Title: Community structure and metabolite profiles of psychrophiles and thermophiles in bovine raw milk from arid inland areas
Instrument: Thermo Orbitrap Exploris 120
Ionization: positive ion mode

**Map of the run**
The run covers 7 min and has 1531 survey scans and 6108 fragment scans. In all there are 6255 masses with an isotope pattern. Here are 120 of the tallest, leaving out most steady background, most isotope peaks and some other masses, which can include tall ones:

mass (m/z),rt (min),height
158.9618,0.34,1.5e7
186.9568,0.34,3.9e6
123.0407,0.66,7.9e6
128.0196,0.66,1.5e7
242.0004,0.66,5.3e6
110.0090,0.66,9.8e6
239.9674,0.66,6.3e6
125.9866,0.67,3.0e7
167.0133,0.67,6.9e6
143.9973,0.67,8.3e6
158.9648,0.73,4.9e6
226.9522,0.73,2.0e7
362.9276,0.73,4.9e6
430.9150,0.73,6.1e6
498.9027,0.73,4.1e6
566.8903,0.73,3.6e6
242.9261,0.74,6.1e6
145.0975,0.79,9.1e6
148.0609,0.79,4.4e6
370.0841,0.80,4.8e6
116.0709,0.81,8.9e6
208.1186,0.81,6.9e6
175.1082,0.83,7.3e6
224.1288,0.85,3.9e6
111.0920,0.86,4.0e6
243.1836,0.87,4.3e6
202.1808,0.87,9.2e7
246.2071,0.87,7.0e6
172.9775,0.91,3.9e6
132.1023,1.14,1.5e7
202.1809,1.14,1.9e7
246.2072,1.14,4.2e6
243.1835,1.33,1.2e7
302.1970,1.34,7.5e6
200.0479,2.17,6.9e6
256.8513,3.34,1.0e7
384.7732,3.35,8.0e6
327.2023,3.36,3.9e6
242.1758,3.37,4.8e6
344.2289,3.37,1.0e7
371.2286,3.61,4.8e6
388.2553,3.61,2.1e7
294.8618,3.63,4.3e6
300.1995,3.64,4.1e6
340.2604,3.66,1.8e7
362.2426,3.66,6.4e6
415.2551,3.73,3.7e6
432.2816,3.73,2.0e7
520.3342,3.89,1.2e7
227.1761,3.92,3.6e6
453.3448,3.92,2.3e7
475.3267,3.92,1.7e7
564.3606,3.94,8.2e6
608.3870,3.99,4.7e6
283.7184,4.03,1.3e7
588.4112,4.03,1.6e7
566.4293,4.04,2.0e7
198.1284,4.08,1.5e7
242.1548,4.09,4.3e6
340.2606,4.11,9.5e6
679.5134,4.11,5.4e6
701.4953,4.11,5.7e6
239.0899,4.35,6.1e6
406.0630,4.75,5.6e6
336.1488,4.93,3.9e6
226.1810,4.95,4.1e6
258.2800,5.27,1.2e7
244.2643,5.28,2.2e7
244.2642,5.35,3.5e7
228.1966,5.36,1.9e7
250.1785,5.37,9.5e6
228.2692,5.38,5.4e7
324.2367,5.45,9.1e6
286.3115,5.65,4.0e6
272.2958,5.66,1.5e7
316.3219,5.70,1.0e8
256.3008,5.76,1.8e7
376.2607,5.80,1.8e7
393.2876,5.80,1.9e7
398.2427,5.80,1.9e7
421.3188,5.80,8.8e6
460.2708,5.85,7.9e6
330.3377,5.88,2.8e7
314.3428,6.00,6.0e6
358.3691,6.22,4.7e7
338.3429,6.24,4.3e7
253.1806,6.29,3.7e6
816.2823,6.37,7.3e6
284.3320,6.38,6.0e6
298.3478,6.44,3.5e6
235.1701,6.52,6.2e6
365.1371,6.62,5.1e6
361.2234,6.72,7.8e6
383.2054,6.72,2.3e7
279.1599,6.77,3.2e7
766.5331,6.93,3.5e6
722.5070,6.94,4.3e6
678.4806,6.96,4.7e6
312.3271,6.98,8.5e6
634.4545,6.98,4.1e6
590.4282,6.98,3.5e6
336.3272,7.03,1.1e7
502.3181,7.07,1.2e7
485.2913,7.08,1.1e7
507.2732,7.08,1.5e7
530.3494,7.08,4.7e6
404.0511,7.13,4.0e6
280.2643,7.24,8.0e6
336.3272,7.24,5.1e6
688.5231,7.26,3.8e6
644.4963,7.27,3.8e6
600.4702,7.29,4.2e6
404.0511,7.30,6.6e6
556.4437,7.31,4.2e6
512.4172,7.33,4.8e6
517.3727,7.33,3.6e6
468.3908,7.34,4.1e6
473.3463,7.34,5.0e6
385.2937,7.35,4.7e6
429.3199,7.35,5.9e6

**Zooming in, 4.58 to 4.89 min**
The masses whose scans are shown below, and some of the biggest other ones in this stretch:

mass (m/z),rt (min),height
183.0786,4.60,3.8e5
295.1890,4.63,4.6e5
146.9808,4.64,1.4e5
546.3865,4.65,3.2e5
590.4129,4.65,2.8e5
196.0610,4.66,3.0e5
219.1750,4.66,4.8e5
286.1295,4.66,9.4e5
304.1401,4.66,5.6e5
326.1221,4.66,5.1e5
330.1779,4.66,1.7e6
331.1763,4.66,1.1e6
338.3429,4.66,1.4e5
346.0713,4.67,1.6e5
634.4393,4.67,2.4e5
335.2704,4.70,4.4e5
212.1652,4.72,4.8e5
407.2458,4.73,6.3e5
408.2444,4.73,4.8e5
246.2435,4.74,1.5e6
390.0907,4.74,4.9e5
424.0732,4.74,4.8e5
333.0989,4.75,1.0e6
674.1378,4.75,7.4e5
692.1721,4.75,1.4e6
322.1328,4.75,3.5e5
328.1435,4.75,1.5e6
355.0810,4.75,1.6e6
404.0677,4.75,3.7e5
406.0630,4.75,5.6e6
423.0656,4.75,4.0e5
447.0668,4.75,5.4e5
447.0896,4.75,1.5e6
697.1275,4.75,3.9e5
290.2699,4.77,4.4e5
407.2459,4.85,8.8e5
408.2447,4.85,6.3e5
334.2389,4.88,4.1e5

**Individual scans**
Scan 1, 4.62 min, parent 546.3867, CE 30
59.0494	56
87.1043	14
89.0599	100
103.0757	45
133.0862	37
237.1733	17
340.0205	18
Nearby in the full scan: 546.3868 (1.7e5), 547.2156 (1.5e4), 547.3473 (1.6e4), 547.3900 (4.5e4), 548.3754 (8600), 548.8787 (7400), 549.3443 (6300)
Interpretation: Ion formula probably C25H56NO11+.
Annotated peaks: 237.1733 C14H23NO2+•; 133.0862 C6H13O3+; 103.0757 C5H11O2+; 89.0599 C4H9O2+; 59.0494 C3H7O+
Candidates for C25H52O11 [M+NH4]+, with the chance of each: CCCCOCCOCCOCCOCCOCCOCCOCCOCCOCCOCCOC: 0.24; none of these: 0.76

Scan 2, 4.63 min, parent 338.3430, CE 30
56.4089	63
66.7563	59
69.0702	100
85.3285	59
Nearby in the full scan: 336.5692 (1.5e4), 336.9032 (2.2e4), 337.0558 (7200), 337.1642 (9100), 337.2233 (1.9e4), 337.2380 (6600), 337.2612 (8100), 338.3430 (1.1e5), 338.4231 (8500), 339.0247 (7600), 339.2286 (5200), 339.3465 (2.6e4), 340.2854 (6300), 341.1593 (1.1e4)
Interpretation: The ion is C22H44NO+. This scan alone may not settle the call. Some main peaks are unassigned, so the spectrum may be mixed.

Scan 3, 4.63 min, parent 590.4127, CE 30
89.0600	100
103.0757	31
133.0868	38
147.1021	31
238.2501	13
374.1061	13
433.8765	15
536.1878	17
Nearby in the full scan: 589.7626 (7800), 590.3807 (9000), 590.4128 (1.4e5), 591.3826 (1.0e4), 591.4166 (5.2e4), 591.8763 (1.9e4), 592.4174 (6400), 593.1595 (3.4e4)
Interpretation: Likely formula C27H56O12 ([M+NH4]+, ion C27H60NO12+). Class: Organooxygen compounds.
Annotated peaks: 147.1021 C7H15O3+; 133.0868 C6H13O3+; 103.0757 C5H11O2+; 89.0600 C4H9O2+

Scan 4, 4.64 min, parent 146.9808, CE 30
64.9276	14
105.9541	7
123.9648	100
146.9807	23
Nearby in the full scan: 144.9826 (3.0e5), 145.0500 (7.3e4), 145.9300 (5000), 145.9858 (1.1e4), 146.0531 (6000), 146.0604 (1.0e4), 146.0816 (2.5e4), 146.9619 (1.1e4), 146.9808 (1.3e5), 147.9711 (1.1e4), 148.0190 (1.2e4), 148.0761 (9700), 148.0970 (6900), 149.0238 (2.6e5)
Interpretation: Likely magnesium adduct ion: MgC2H4N2O2Cl+.

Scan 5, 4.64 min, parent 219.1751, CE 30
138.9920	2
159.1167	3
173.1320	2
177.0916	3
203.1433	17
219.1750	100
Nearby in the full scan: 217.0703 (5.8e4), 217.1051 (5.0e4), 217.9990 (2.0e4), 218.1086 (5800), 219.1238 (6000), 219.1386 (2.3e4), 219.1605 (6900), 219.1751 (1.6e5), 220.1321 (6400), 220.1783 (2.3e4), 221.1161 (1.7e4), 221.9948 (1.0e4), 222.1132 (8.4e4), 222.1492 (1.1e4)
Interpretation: The ion is C15H23O+.
Annotated peaks: 219.1750 C15H23O+ precursor; 203.1433 C14H19O+ (loss of CH4); 173.1320 C13H17+ (loss of C2H6O); 159.1167 C12H15+ (loss of C3H8O)

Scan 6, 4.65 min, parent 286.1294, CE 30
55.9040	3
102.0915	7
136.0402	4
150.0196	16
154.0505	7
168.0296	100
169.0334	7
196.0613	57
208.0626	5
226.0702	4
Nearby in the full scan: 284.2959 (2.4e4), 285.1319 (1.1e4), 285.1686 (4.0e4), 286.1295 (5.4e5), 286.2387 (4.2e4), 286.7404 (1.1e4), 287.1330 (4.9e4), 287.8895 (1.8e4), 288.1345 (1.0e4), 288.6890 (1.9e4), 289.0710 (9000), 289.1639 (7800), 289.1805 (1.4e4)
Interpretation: Likely formula C13H19NO6 ([M+H]+, ion C13H20NO6+).
Annotated peaks: 196.0613 C9H10NO4+ (loss of C4H10O2); 168.0296 C7H6NO4+ (loss of C6H14O2); 154.0505 C7H8NO3+ (loss of C6H12O3); 150.0196 C7H4NO3+; 102.0915 C5H12NO+ (loss of C8H8O5)

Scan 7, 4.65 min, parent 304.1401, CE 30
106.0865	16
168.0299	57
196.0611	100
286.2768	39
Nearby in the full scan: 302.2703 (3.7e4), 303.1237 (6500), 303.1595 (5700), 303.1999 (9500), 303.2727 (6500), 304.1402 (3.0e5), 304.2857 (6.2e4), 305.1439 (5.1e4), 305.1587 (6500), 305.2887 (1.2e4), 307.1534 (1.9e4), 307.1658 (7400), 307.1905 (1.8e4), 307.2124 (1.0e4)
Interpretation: The ion is C13H22NO7+. Another ion of the same compound would help confirm this. Some main peaks are unassigned, so the spectrum may be mixed.

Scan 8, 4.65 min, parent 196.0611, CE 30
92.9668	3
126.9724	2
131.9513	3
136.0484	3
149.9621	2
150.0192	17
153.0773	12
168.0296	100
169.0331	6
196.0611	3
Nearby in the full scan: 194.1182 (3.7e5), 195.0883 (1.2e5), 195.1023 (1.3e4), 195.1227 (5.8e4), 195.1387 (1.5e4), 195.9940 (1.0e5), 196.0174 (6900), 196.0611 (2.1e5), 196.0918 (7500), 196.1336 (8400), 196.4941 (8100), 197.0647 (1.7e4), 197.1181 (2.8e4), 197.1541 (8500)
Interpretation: Elutes with scan 6, whose fragments include this mass, so it may be a piece broken off in the ion source. Going by this scan only: Likely formula C9H9NO4 ([M+H]+, ion C9H10NO4+).
Annotated peaks: 196.0611 C9H10NO4+ precursor; 168.0296 C7H6NO4+ (loss of C2H4); 150.0192 C7H4NO3+ (loss of C2H6O)
Candidates for C9H9NO4 [M+H]+, with the chance of each: ethyl 3-nitrobenzoate, CCOC(=O)c1cccc([N+](=O)[O-])c1: 0.08; ethyl 4-nitrobenzoate, CCOC(=O)c1ccc([N+](=O)[O-])cc1: 0.05; none of these: 0.87

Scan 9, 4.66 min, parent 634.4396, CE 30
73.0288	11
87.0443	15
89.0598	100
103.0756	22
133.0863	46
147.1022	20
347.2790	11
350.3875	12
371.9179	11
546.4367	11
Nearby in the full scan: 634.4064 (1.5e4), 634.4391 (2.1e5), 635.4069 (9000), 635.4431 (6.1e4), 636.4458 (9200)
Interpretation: Likely formula C29H60O13 ([M+NH4]+, ion C29H64NO13+). Class: Organooxygen compounds.
Annotated peaks: 147.1022 C7H15O3+; 133.0863 C6H13O3+; 103.0756 C5H11O2+; 89.0598 C4H9O2+; 87.0443 C4H7O2+; 73.0288 C3H5O2+
Candidates for C29H60O13 [M+NH4]+, with the chance of each: CCCCOCCOCCOCCOCCOCCOCCOCCOCCOCCOCCOCCOCCOC: 0.13; none of these: 0.87

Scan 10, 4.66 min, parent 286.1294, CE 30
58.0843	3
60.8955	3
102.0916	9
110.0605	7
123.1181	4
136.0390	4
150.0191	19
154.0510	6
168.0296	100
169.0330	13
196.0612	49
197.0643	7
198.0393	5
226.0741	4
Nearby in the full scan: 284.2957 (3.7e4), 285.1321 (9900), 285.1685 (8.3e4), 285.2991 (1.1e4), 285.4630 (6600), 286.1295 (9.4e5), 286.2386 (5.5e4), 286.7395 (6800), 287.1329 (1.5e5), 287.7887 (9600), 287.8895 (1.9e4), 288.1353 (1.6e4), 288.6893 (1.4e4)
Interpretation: Likely formula C13H19NO6 ([M+H]+, ion C13H20NO6+).
Annotated peaks: 196.0612 C9H10NO4+ (loss of C4H10O2); 168.0296 C7H6NO4+ (loss of C6H14O2); 154.0510 C7H8NO3+ (loss of C6H12O3); 150.0191 C7H4NO3+; 136.0390 C7H6NO2+ (loss of C6H14O4); 110.0605 C6H8NO+ (loss of C7H12O5); 102.0916 C5H12NO+ (loss of C8H8O5)

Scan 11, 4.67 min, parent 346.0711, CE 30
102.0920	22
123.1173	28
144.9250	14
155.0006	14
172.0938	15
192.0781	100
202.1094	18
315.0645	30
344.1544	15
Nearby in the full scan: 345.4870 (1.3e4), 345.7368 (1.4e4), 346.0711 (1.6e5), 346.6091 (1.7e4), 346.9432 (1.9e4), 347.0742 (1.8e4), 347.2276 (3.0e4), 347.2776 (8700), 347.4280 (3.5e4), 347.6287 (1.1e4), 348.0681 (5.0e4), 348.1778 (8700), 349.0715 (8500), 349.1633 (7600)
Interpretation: Small ions: 123.1173 C9H15+, 102.0920 C5H12NO+. No formula scored well. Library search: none.

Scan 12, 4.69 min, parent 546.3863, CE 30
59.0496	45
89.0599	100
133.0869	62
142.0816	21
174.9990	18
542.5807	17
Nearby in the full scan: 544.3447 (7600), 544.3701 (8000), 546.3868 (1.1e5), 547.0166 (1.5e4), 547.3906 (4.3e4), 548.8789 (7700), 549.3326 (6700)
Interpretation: Small ions: 89.0599 C4H9O2+, 59.0496 C3H7O+. Commonly read as 89.0599 (polyethylene glycol unit), though other structures fit. No formula scored well. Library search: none.

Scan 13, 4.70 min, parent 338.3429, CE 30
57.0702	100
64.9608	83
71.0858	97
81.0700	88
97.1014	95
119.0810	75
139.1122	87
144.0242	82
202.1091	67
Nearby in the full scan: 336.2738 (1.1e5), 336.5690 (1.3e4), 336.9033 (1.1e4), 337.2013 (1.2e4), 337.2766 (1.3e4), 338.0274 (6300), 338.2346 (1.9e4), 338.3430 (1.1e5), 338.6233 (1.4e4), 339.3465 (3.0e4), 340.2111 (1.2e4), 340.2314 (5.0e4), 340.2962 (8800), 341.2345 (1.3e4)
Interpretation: Ion formula probably C22H44NO+.
Annotated peaks: 139.1122 C9H15O+ (loss of C13H29N); 97.1014 C7H13+; 81.0700 C6H9+; 71.0858 C5H11+; 57.0702 C4H9+

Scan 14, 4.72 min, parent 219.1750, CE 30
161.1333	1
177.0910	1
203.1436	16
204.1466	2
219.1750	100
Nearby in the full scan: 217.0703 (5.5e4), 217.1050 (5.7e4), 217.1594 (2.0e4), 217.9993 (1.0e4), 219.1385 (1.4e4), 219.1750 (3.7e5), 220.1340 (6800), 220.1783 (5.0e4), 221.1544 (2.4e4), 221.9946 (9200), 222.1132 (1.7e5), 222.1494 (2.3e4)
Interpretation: The ion is C15H23O+.
Annotated peaks: 219.1750 C15H23O+ precursor; 203.1436 C14H19O+ (loss of CH4); 161.1333 C12H17+ (loss of C3H6O)

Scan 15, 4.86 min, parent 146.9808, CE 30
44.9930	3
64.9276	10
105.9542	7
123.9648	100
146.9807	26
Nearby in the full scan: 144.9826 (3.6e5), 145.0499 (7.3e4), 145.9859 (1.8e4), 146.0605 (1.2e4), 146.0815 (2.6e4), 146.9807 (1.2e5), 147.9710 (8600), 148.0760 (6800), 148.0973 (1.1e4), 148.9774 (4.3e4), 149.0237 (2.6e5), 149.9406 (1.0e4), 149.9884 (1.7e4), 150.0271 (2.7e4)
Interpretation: Likely magnesium adduct ion: MgC2H4N2O2Cl+.

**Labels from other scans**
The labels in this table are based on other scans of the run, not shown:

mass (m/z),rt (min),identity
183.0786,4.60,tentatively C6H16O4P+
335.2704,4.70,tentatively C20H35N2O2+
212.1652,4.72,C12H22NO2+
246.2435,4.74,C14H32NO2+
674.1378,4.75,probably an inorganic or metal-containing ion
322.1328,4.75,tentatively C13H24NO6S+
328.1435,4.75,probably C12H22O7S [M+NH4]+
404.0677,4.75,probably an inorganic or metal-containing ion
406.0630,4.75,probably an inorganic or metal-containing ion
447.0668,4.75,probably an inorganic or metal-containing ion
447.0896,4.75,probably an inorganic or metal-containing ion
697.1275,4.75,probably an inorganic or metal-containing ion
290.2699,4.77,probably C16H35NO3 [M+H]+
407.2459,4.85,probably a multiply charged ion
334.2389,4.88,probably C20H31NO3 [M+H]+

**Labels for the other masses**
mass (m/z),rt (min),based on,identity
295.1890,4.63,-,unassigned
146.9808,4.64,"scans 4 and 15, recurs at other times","probably a magnesium adduct ion (perhaps background, or a peak's tail)"
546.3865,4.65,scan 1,tentatively C25H56NO11+
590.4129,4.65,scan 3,probably C27H56O12 [M+NH4]+
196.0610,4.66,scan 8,probably C9H9NO4 [M+H]+
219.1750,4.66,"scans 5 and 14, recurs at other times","C15H23O+ (perhaps background, or a peak's tail)"
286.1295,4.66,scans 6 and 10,probably C13H19NO6 [M+H]+
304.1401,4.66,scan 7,probably C13H22NO7+ (the spectrum may be mixed)
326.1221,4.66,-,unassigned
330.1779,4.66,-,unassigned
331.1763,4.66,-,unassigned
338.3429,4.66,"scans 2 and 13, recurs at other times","probably C22H44NO+ (the spectrum may be mixed) (perhaps background, or a peak's tail)"
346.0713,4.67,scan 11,unassigned
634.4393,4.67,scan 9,probably C29H60O13 [M+NH4]+
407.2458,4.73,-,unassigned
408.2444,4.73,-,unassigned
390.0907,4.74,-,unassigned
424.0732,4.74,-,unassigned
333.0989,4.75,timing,probably [M+Na]+ of the molecule that gives 328.1435 (C12H22O7S)
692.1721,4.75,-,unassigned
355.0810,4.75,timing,probably [M+2Na-H]+ of the molecule that gives 328.1435 (C12H22O7S)
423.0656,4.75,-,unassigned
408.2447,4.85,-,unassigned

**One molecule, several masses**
- At 4.75 min, 3 masses probably come from one molecule, C12H22O7S: 328.1435 [M+NH4]+, 333.0989 [M+Na]+ and 355.0810 [M+2Na-H]+.